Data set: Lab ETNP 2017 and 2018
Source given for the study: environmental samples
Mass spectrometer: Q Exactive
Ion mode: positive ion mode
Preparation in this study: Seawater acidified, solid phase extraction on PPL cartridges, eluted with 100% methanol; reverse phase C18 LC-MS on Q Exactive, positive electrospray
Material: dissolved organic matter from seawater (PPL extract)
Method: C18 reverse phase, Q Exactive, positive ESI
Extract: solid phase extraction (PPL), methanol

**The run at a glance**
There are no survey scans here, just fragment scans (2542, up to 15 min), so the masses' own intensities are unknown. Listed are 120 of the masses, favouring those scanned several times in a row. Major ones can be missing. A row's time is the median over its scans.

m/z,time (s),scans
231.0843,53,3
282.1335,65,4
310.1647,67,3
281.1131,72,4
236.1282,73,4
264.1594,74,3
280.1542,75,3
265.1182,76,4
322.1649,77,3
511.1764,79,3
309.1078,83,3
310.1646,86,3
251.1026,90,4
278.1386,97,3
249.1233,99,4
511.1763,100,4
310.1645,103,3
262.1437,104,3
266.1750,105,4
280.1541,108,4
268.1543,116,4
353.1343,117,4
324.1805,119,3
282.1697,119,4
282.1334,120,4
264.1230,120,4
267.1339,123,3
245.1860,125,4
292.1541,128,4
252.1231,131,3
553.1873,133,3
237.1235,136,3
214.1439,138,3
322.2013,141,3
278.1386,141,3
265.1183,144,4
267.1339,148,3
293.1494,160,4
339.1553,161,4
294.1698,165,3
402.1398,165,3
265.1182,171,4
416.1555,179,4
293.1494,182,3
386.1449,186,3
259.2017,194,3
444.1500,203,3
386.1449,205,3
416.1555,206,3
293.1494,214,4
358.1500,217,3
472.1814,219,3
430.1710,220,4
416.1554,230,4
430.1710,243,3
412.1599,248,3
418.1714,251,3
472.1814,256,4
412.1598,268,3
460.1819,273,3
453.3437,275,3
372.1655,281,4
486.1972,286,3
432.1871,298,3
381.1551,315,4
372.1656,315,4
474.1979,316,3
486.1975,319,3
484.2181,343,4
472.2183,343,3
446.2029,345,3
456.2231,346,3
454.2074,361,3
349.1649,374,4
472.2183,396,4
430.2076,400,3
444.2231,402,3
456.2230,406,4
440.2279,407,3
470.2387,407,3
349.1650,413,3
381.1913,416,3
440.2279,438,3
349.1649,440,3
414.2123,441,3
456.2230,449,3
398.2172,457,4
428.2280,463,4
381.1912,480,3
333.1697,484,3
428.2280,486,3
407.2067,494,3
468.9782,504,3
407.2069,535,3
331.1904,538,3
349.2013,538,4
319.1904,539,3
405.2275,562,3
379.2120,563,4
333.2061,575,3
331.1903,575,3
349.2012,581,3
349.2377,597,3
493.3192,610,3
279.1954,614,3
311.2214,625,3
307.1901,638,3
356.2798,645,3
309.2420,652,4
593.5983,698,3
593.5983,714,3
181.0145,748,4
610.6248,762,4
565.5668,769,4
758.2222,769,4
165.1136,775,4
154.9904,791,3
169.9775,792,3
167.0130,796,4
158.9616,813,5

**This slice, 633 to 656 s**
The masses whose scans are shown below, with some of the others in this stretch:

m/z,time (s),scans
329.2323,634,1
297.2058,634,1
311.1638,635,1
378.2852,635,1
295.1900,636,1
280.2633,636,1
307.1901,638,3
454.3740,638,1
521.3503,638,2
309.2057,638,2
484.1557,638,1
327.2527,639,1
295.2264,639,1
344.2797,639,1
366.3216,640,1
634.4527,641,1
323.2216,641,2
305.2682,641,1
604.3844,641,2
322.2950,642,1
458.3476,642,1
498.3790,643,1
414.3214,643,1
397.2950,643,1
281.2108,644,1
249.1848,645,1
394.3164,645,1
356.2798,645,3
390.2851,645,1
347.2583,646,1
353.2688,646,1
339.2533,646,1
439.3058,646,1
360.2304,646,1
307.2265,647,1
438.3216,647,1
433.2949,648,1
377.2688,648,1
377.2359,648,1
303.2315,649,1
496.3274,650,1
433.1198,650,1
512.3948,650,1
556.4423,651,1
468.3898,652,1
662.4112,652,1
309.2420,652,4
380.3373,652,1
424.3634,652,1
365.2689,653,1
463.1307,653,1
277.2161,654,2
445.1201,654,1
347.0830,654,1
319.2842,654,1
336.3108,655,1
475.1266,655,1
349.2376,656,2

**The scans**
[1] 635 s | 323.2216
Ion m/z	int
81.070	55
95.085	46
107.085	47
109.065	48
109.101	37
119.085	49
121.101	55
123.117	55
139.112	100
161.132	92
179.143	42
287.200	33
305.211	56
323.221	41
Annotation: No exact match. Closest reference: a known compound, CC1=C(CCC(C)CC(=O)O)C2(C)CCCC(C)(C)C2C(=O)C1 ([M+H]+ 321.2424), shifted by +1.9793 (+O -CH2). That gives C19H30O4 ([M+H]+). The link is tentative.
Peak assignments: 323.221 precursor; 305.211 C19H29O3+; 287.200 C19H27O2+; 179.143 C12H19O+; 161.132 C12H17+; 139.112 C9H15O+; 123.117 C9H15+; 121.101 C9H13+; 119.085 C9H11+; 109.101 C8H13+; 109.065 C7H9O+; 107.085 C8H11+; 95.085 C7H11+; 81.070 C6H9+

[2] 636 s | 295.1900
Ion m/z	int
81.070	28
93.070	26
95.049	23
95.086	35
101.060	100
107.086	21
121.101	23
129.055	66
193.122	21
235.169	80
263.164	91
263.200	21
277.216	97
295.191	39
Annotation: Ion C17H27O4+, likely [M+H]+ of C17H26O4; structure open.
Peak assignments: 295.191 precursor; 263.164 C16H23O3+; 235.169 C15H23O2+; 193.122 C12H17O2+; 129.055 C6H9O3+; 121.101 C9H13+; 107.086 C8H11+; 101.060 C5H9O2+; 95.086 C7H11+; 95.049 C6H7O+; 93.070 C7H9+; 81.070 C6H9+

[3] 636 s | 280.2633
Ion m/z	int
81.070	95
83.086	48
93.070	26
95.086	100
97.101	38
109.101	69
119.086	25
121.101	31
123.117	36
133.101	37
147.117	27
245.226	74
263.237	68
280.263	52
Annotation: Composition C18H34NO+; not identified further. Class: Fatty Acyls.
Peak assignments: 280.263 precursor; 263.237 C18H31O+; 245.226 C18H29+; 147.117 C11H15+; 133.101 C10H13+; 123.117 C9H15+; 121.101 C9H13+; 119.086 C9H11+; 109.101 C8H13+; 97.101 C7H13+; 95.086 C7H11+; 93.070 C7H9+; 83.086 C6H11+; 81.070 C6H9+

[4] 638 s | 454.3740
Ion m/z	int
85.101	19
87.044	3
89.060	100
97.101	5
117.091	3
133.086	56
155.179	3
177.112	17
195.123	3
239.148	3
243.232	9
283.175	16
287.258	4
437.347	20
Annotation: Tentatively CCCCCCCCCCCOCCOCCOCCOCCOCCOCCO or a related isomer (C23H48O7, [M+NH4]+). Class: Organooxygen compounds.
Peak assignments: 437.347 C23H49O7+; 283.175 C12H27O7+; 243.232 C15H31O2+; 177.112 C8H17O4+; 133.086 C6H13O3+; 97.101 C7H13+; 89.060 C4H9O2+; 85.101 C6H13+

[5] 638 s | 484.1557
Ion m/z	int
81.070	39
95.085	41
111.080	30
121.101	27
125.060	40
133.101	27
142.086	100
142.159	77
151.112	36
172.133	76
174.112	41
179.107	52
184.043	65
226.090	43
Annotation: Fragments with one fitting formula: 174.112 C8H16NO3+, 172.133 C9H18NO2+, 151.112 C10H15O+, 142.159 C9H20N+, 142.086 C7H12NO2+, 133.101 C10H13+, 125.060 C7H9O2+, 121.101 C9H13+, 111.080 C7H11O+, 95.085 C7H11+, 81.070 C6H9+. No formula scored well. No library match.

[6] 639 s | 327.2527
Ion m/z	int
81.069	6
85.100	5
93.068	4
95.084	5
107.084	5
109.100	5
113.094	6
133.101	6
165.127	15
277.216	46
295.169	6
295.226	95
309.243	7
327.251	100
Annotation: Losses from the precursor: CH4O to 295.226. Tentative formulas, best first: C19H35O4+ 0.91. The first would be C19H34O4 as [M+H]+. Assuming C19H35O4+: peaks explained: 309.243 C19H33O3+, 295.226 C18H31O3+, 277.216 C18H29O2+, 165.127 C11H17O+, 133.101 C10H13+. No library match.

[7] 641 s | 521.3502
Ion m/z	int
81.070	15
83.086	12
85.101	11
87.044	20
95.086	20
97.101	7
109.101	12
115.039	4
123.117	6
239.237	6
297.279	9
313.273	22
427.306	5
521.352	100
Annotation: Fragments with one fitting formula: 123.117 C9H15+, 115.039 C5H7O3+, 109.101 C8H13+, 97.101 C7H13+, 95.086 C7H11+, 87.044 C4H7O2+, 85.101 C6H13+, 83.086 C6H11+, 81.070 C6H9+. Tentative formulas, best first: C27H53O7S+ 0.10. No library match.

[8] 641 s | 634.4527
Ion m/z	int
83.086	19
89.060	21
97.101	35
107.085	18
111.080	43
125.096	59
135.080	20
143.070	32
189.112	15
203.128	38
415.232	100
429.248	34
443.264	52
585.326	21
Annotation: Ion C33H64NO10+, likely [M+NH4]+ of C33H60O10; structure open.
Peak assignments: 203.128 C10H19O4+; 189.112 C9H17O4+; 143.070 C7H11O3+; 135.080 C9H11O+; 125.096 C8H13O+; 111.080 C7H11O+; 107.085 C8H11+; 97.101 C7H13+; 89.060 C4H9O2+; 83.086 C6H11+

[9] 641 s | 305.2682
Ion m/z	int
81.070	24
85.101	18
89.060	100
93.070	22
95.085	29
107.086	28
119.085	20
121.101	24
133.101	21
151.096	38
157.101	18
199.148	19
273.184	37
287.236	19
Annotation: Ion C17H37O4+, likely [M+H]+ of C17H36O4; structure open. A better scan would help confirm this.
Structure candidates for C17H36O4 [M+H]+, most likely first: 2-[2-(2-undecoxyethoxy)ethoxy]ethanol, CCCCCCCCCCCOCCOCCOCCO 0.44; 2-[2-[2-(8-methyldecoxy)ethoxy]ethoxy]ethanol, CCC(C)CCCCCCCOCCOCCOCCO 0.03; other 0.53
Peak assignments: 151.096 C6H15O4+; 133.101 C10H13+; 121.101 C9H13+; 119.085 C9H11+; 107.086 C8H11+; 95.085 C7H11+; 93.070 C7H9+; 85.101 C6H13+; 81.070 C6H9+

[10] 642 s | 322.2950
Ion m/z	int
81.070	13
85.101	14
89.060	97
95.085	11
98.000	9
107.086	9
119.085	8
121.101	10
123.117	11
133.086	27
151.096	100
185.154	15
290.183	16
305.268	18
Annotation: Elutes with scan 9, and the two masses fit one molecule, C17H36O4, as [M+H]+ there and [M+NH4]+ here. The ion is then C17H40NO4+.
Structure candidates for C17H36O4 [M+NH4]+, most likely first: 2-[2-(2-undecoxyethoxy)ethoxy]ethanol, CCCCCCCCCCCOCCOCCOCCO 0.47; other 0.53
Peak assignments: 305.268 C17H37O4+; 151.096 C6H15O4+; 123.117 C9H15+; 121.101 C9H13+; 119.085 C9H11+; 107.086 C8H11+; 95.085 C7H11+; 85.101 C6H13+; 81.070 C6H9+

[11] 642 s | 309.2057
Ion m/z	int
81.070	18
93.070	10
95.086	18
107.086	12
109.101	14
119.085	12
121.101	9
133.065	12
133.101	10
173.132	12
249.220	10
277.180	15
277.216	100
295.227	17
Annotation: Composition C18H29O4+; not identified further.
Peak assignments: 277.180 C17H25O3+; 173.132 C13H17+; 133.101 C10H13+; 133.065 C9H9O+; 121.101 C9H13+; 119.085 C9H11+; 109.101 C8H13+; 107.086 C8H11+; 95.086 C7H11+; 93.070 C7H9+; 81.070 C6H9+

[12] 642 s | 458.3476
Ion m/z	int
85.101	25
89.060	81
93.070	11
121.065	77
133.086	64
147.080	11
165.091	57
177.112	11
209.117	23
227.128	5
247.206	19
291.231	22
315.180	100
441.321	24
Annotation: Ion C25H48NO6+, likely [M+NH4]+ of C25H44O6; structure open. Class: Benzene and substituted derivatives.
Structure candidates for C25H44O6 [M+NH4]+, most likely first: CCCCCCC(C)(C)c1ccc(OCCOCCOCCOCCOCCO)cc1 0.28; CCCCCCCCCc1ccc(OCCOCCOCCOCCOCCO)cc1 0.14; other 0.58
Peak assignments: 441.321 C25H45O6+; 315.180 C16H27O6+; 247.206 C17H27O+; 227.128 C12H19O4+; 209.117 C12H17O3+; 165.091 C10H13O2+; 147.080 C10H11O+; 121.065 C8H9O+; 93.070 C7H9+; 85.101 C6H13+

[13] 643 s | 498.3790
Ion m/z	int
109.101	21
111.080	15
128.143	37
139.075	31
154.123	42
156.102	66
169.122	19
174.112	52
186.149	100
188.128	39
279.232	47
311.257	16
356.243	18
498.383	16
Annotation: Ion C28H52NO6+, likely [M+H]+ of C28H51NO6; structure open. Class: Fatty Acyls.
Peak assignments: 498.383 precursor; 356.243 C19H34NO5+; 311.257 C19H35O3+; 279.232 C18H31O2+; 188.128 C9H18NO3+; 186.149 C10H20NO2+; 174.112 C8H16NO3+; 169.122 C10H17O2+; 156.102 C8H14NO2+; 154.123 C9H16NO+; 139.075 C8H11O2+; 128.143 C8H18N+; 111.080 C7H11O+; 109.101 C8H13+

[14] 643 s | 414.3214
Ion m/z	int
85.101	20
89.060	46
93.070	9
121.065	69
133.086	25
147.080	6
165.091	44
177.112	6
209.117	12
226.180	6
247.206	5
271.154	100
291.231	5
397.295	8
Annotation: Ion C23H44NO5+, likely [M+NH4]+ of C23H40O5; structure open.
Peak assignments: 397.295 C23H41O5+; 271.154 C14H23O5+; 226.180 C13H24NO2+; 209.117 C12H17O3+; 165.091 C10H13O2+; 147.080 C10H11O+; 121.065 C8H9O+; 93.070 C7H9+; 85.101 C6H13+

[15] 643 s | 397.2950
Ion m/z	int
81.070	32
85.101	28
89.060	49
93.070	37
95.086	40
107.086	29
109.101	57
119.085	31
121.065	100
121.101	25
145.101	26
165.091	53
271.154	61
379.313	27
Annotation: Elutes with scan 14, and the two masses fit one molecule, C23H40O5, as [M+NH4]+ there and [M+H]+ here. So this ion is probably C23H41O5+.
Structure candidates for C23H40O5 [M+H]+, most likely first: nonoxynol 4, CCCCCCCCCc1ccc(OCCOCCOCCOCCO)cc1 0.22; other 0.78
Peak assignments: 271.154 C14H23O5+; 165.091 C10H13O2+; 145.101 C11H13+; 121.101 C9H13+; 121.065 C8H9O+; 119.085 C9H11+; 109.101 C8H13+; 107.086 C8H11+; 95.086 C7H11+; 93.070 C7H9+; 85.101 C6H13+; 81.070 C6H9+

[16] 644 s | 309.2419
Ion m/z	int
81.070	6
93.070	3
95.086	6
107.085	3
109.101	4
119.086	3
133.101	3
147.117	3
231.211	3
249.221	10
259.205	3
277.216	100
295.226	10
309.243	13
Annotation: Probably FA 18:3;O methyl ester, C19H32O3, as [M+H]+.
Peak assignments: 309.243 precursor; 295.226 C18H31O3+; 277.216 C18H29O2+; 249.221 C17H29O+; 109.101 C8H13+; 95.086 C7H11+; 81.070 C6H9+

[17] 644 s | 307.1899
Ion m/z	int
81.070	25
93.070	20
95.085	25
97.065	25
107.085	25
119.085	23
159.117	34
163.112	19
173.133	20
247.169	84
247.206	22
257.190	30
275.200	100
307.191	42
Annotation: Composition C18H27O4+; not identified further.
Peak assignments: 307.191 precursor; 247.169 C16H23O2+; 173.133 C13H17+; 163.112 C11H15O+; 159.117 C12H15+; 119.085 C9H11+; 107.085 C8H11+; 97.065 C6H9O+; 95.085 C7H11+; 93.070 C7H9+; 81.070 C6H9+

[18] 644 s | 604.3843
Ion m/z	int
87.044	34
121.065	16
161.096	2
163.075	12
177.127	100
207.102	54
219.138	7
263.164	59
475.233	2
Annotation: Likely Cc1cc(CCC(=O)OCCOCCOCCOC(=O)CCc2cc(C)c(O)c(C(C)(C)C)c2)cc(C(C)(C)C)c1O (C34H50O8, [M+NH4]+). Class: Benzene and substituted derivatives.
Structure candidates for C34H50O8 [M+NH4]+, most likely first: Cc1cc(CCC(=O)OCCOCCOCCOC(=O)CCc2cc(C)c(O)c(C(C)(C)C)c2)cc(C(C)(C)C)c1O 0.85; other 0.15
Peak assignments: 263.164 C16H23O3+; 219.138 C14H19O2+; 207.102 C12H15O3+; 177.127 C12H17O+; 163.075 C10H11O2+; 121.065 C8H9O+; 87.044 C4H7O2+

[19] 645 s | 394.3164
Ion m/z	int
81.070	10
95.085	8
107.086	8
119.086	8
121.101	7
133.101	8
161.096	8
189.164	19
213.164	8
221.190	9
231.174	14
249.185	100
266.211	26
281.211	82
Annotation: Composition C20H44NO6+; not identified further. A better scan would help confirm this.

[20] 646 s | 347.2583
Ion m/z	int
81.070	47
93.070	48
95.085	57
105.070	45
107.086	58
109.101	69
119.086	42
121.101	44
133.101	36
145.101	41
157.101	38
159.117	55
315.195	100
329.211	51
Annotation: Composition C22H35O3+; not identified further.
Peak assignments: 159.117 C12H15+; 157.101 C12H13+; 145.101 C11H13+; 133.101 C10H13+; 121.101 C9H13+; 119.086 C9H11+; 109.101 C8H13+; 107.086 C8H11+; 105.070 C8H9+; 95.085 C7H11+; 93.070 C7H9+; 81.070 C6H9+

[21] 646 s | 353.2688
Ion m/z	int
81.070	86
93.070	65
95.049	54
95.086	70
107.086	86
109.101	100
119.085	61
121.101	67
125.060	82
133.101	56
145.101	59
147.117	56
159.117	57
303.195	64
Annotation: Ion C21H37O4+, likely [M+H]+ of C21H36O4; structure open.
Peak assignments: 159.117 C12H15+; 147.117 C11H15+; 145.101 C11H13+; 133.101 C10H13+; 125.060 C7H9O2+; 121.101 C9H13+; 119.085 C9H11+; 109.101 C8H13+; 107.086 C8H11+; 95.086 C7H11+; 95.049 C6H7O+; 93.070 C7H9+; 81.070 C6H9+

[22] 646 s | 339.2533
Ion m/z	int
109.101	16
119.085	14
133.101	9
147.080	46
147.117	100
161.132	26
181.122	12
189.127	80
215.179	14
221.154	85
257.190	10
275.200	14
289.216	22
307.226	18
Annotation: Composition C20H35O4+; not identified further.
Peak assignments: 307.226 C19H31O3+; 289.216 C19H29O2+; 275.200 C18H27O2+; 257.190 C18H25O+; 221.154 C14H21O2+; 181.122 C11H17O2+; 161.132 C12H17+; 147.117 C11H15+; 147.080 C10H11O+; 133.101 C10H13+; 119.085 C9H11+; 109.101 C8H13+

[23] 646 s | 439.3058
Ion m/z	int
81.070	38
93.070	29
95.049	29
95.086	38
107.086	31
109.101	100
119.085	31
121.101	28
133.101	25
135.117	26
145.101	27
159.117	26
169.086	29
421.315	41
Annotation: Ion C25H43O6+, likely [M+H]+ of C25H42O6; structure open.
Peak assignments: 169.086 C9H13O3+; 159.117 C12H15+; 145.101 C11H13+; 135.117 C10H15+; 133.101 C10H13+; 121.101 C9H13+; 119.085 C9H11+; 109.101 C8H13+; 107.086 C8H11+; 95.086 C7H11+; 95.049 C6H7O+; 93.070 C7H9+; 81.070 C6H9+

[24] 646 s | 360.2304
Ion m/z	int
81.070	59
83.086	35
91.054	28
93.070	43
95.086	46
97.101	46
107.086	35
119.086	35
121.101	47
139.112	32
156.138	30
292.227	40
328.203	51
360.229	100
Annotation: Fragments with one fitting formula: 156.138 C9H18NO+, 139.112 C9H15O+, 121.101 C9H13+, 119.086 C9H11+, 107.086 C8H11+, 97.101 C7H13+, 95.086 C7H11+, 93.070 C7H9+, 91.054 C7H7+, 83.086 C6H11+, 81.070 C6H9+. Commonly read as 91.054 (benzyl or tropylium), though other structures fit. Tentative formulas, best first: C18H35NO4P+ 0.08. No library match.

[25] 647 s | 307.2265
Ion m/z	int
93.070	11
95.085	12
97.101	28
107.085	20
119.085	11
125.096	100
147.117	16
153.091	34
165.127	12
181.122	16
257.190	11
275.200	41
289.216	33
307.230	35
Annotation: Composition C19H31O3+; not identified further.
Peak assignments: 307.230 precursor; 289.216 C19H29O2+; 275.200 C18H27O2+; 257.190 C18H25O+; 181.122 C11H17O2+; 165.127 C11H17O+; 153.091 C9H13O2+; 147.117 C11H15+; 125.096 C8H13O+; 119.085 C9H11+; 107.085 C8H11+; 97.101 C7H13+; 95.085 C7H11+; 93.070 C7H9+

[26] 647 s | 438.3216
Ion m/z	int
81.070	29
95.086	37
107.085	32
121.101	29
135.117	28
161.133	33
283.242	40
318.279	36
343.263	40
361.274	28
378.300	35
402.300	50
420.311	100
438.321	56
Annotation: Composition C25H44NO5+; not identified further.
Peak assignments: 438.321 precursor; 420.311 C25H42NO4+; 402.300 C25H40NO3+; 378.300 C23H40NO3+; 361.274 C23H37O3+; 343.263 C23H35O2+; 318.279 C21H36NO+; 161.133 C12H17+; 135.117 C10H15+; 121.101 C9H13+; 107.085 C8H11+; 95.086 C7H11+; 81.070 C6H9+

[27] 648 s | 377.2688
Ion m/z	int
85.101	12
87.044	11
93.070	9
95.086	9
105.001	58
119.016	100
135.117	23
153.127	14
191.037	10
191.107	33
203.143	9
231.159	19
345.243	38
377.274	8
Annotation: Losses from the precursor: CH4O to 345.243. Fragments with one fitting formula: 153.127 C10H17O+, 135.117 C10H15+, 95.086 C7H11+, 93.070 C7H9+, 87.044 C4H7O2+, 85.101 C6H13+. No formula scored well. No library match.

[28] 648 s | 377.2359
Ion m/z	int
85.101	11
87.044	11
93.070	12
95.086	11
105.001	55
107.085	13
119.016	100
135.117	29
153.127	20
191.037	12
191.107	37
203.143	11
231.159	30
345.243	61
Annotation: Ion C19H37O5S+, likely [M+H]+ of C19H36O5S; structure open.
Peak assignments: 231.159 C12H23O4+; 203.143 C14H19O+; 191.107 C12H15O2+; 191.037 C7H11O4S+; 153.127 C10H17O+; 135.117 C10H15+; 119.016 C4H7O2S+; 107.085 C8H11+; 105.001 C3H5O2S+; 95.086 C7H11+; 93.070 C7H9+; 87.044 C4H7O2+; 85.101 C6H13+

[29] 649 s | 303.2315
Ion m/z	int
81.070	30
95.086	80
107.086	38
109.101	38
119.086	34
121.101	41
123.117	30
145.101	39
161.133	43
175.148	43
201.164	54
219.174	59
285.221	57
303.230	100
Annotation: Composition C20H31O2+; not identified further.
Peak assignments: 303.230 precursor; 285.221 C20H29O+; 219.174 C15H23O+; 201.164 C15H21+; 175.148 C13H19+; 161.133 C12H17+; 145.101 C11H13+; 123.117 C9H15+; 121.101 C9H13+; 119.086 C9H11+; 109.101 C8H13+; 107.086 C8H11+; 95.086 C7H11+; 81.070 C6H9+

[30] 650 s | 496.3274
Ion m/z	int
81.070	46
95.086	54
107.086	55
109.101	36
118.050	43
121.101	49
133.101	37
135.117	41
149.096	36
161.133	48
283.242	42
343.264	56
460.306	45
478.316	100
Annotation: Composition C27H46NO7+; not identified further.
Peak assignments: 478.316 C27H44NO6+; 460.306 C27H42NO5+; 343.264 C23H35O2+; 283.242 C21H31+; 161.133 C12H17+; 149.096 C10H13O+; 135.117 C10H15+; 133.101 C10H13+; 121.101 C9H13+; 118.050 C4H8NO3+; 109.101 C8H13+; 107.086 C8H11+; 95.086 C7H11+; 81.070 C6H9+

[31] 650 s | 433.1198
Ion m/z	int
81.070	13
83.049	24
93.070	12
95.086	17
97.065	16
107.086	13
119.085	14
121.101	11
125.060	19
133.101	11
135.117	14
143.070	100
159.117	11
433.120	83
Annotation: Fragments with one fitting formula: 159.117 C12H15+, 143.070 C7H11O3+, 135.117 C10H15+, 133.101 C10H13+, 125.060 C7H9O2+, 121.101 C9H13+, 119.085 C9H11+, 107.086 C8H11+, 97.065 C6H9O+, 95.086 C7H11+, 93.070 C7H9+, 83.049 C5H7O+, 81.070 C6H9+. No formula scored well. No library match.

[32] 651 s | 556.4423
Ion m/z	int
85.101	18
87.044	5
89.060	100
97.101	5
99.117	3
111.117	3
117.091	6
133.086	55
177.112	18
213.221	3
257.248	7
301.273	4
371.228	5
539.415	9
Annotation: Tentatively Octaethylene glycol monododecyl ether, CCCCCCCCCCCCOCCOCCOCCOCCOCCOCCOCCOCCO or a related isomer (C28H58O9, [M+NH4]+). Class: Organooxygen compounds.
Peak assignments: 539.415 C28H59O9+; 371.228 C16H35O9+; 257.248 C16H33O2+; 177.112 C8H17O4+; 133.086 C6H13O3+; 117.091 C6H13O2+; 97.101 C7H13+; 89.060 C4H9O2+; 87.044 C4H7O2+; 85.101 C6H13+

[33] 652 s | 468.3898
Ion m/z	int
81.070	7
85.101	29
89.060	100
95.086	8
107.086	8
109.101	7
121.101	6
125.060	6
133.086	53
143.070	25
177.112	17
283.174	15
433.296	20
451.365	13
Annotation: Ion C24H54NO7+, likely [M+NH4]+ of C24H50O7; structure open. Class: Organooxygen compounds. A better scan would help confirm this.
Structure candidates for C24H50O7 [M+NH4]+, most likely first: CCCCCCCCCCOCC(C)OCC(C)OCCOCCOCCOCCO (in silico) 0.13; other 0.87
Peak assignments: 451.365 C24H51O7+; 283.174 C12H27O7+; 143.070 C7H11O3+; 125.060 C7H9O2+; 121.101 C9H13+; 109.101 C8H13+; 107.086 C8H11+; 95.086 C7H11+; 85.101 C6H13+; 81.070 C6H9+

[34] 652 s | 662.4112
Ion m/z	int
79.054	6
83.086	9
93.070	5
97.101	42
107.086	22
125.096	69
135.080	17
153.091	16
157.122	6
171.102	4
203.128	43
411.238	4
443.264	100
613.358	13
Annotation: Ion C33H60NO12+, likely [M+NH4]+ of C33H56O12; structure open.
Structure candidates for C33H56O12 [M+NH4]+, most likely first: COC(=O)CCCCCCCC(=O)OCC(COC(=O)CCCCCCCC(=O)OC)OC(=O)CCCCCCCC(=O)OC (in silico) 0.17; other 0.83
Peak assignments: 613.358 C32H53O11+; 443.264 C23H39O8+; 411.238 C22H35O7+; 203.128 C10H19O4+; 171.102 C9H15O3+; 157.122 C9H17O2+; 153.091 C9H13O2+; 135.080 C9H11O+; 125.096 C8H13O+; 107.086 C8H11+; 97.101 C7H13+; 93.070 C7H9+; 83.086 C6H11+; 79.054 C6H7+

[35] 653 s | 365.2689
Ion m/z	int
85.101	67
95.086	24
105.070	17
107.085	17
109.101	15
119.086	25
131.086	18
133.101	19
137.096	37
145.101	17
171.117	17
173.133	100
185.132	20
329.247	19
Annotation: Composition C22H37O4+; not identified further.
Peak assignments: 329.247 C22H33O2+; 185.132 C14H17+; 173.133 C13H17+; 171.117 C13H15+; 145.101 C11H13+; 137.096 C9H13O+; 133.101 C10H13+; 131.086 C10H11+; 119.086 C9H11+; 109.101 C8H13+; 107.085 C8H11+; 105.070 C8H9+; 95.086 C7H11+; 85.101 C6H13+

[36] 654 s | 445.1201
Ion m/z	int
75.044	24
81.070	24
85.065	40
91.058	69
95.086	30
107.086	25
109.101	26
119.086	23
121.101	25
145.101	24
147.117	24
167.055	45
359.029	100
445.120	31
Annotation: Reads as siloxane background ion.

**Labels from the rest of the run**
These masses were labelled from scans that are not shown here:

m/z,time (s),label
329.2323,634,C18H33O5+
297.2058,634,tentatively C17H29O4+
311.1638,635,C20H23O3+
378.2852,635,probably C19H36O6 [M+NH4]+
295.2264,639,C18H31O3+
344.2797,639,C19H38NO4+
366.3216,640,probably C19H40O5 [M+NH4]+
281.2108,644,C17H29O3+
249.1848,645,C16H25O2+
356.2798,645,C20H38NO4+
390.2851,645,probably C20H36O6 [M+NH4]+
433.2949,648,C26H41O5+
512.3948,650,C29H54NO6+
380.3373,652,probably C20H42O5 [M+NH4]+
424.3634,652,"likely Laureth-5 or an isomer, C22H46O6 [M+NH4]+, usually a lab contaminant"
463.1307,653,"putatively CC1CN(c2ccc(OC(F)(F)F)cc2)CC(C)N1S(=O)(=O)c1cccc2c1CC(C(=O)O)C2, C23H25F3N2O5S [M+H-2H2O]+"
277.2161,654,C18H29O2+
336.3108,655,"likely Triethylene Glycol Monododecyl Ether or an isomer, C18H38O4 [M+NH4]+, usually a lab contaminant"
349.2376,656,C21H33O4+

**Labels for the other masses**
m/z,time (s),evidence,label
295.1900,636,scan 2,probably C17H26O4 [M+H]+
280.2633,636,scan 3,C18H34NO+
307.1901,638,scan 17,C18H27O4+
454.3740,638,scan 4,"tentatively CCCCCCCCCCCOCCOCCOCCOCCOCCOCCO or an isomer, C23H48O7 [M+NH4]+, usually a lab contaminant"
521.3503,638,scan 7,unknown
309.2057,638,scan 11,C18H29O4+
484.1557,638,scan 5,unknown
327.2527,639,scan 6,unknown
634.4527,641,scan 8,probably C33H60O10 [M+NH4]+
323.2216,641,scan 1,probably C19H30O4 [M+H]+
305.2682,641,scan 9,probably C17H36O4 [M+H]+
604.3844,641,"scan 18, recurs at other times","likely Cc1cc(CCC(=O)OCCOCCOCCOC(=O)CCc2cc(C)c(O)c(C(C)(C)C)c2)cc(C(C)(C)C)c1O, C34H50O8 [M+NH4]+, usually a lab contaminant (perhaps background, or a peak's tail)"
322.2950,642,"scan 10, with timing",probably [M+NH4]+ of the molecule that gives 305.2682 (C17H36O4)
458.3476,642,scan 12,probably C25H44O6 [M+NH4]+
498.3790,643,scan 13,probably C28H51NO6 [M+H]+
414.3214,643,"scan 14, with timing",probably [M+NH4]+ of the molecule that gives 397.2950 (C23H40O5)
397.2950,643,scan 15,probably C23H40O5 [M+H]+
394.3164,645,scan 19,probably C20H44NO6+
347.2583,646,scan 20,C22H35O3+
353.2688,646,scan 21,probably C21H36O4 [M+H]+
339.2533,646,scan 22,C20H35O4+
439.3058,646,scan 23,probably C25H42O6 [M+H]+
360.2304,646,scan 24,unknown
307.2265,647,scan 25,C19H31O3+
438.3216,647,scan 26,C25H44NO5+
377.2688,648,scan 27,unknown
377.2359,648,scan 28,probably C19H36O5S [M+H]+
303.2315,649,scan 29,C20H31O2+
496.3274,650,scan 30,C27H46NO7+
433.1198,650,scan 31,unknown
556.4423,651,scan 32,"tentatively Octaethylene glycol monododecyl ether or an isomer, C28H58O9 [M+NH4]+, usually a lab contaminant"
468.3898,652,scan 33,probably C24H50O7 [M+NH4]+
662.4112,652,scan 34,probably C33H56O12 [M+NH4]+
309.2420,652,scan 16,"likely FA 18:3;O methyl ester, C19H32O3 [M+H]+"
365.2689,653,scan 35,C22H37O4+
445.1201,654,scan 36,probably a siloxane background ion
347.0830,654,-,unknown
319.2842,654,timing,"probably [M+H]+ of the molecule that gives 336.3108 (likely Triethylene Glycol Monododecyl Ether or an isomer), usually a lab contaminant"
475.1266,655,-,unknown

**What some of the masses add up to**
- At 641 s, 2 masses probably come from one molecule, C17H36O4: 305.2682 [M+H]+ and 322.2950 [M+NH4]+.
- At 643 s, 2 masses probably come from one molecule, C23H40O5: 397.2950 [M+H]+ and 414.3214 [M+NH4]+.
- At 655 s, 2 masses probably come from one molecule, likely Triethylene Glycol Monododecyl Ether or an isomer (C18H38O4), usually a lab contaminant: 336.3108 [M+NH4]+ and 319.2842 [M+H]+.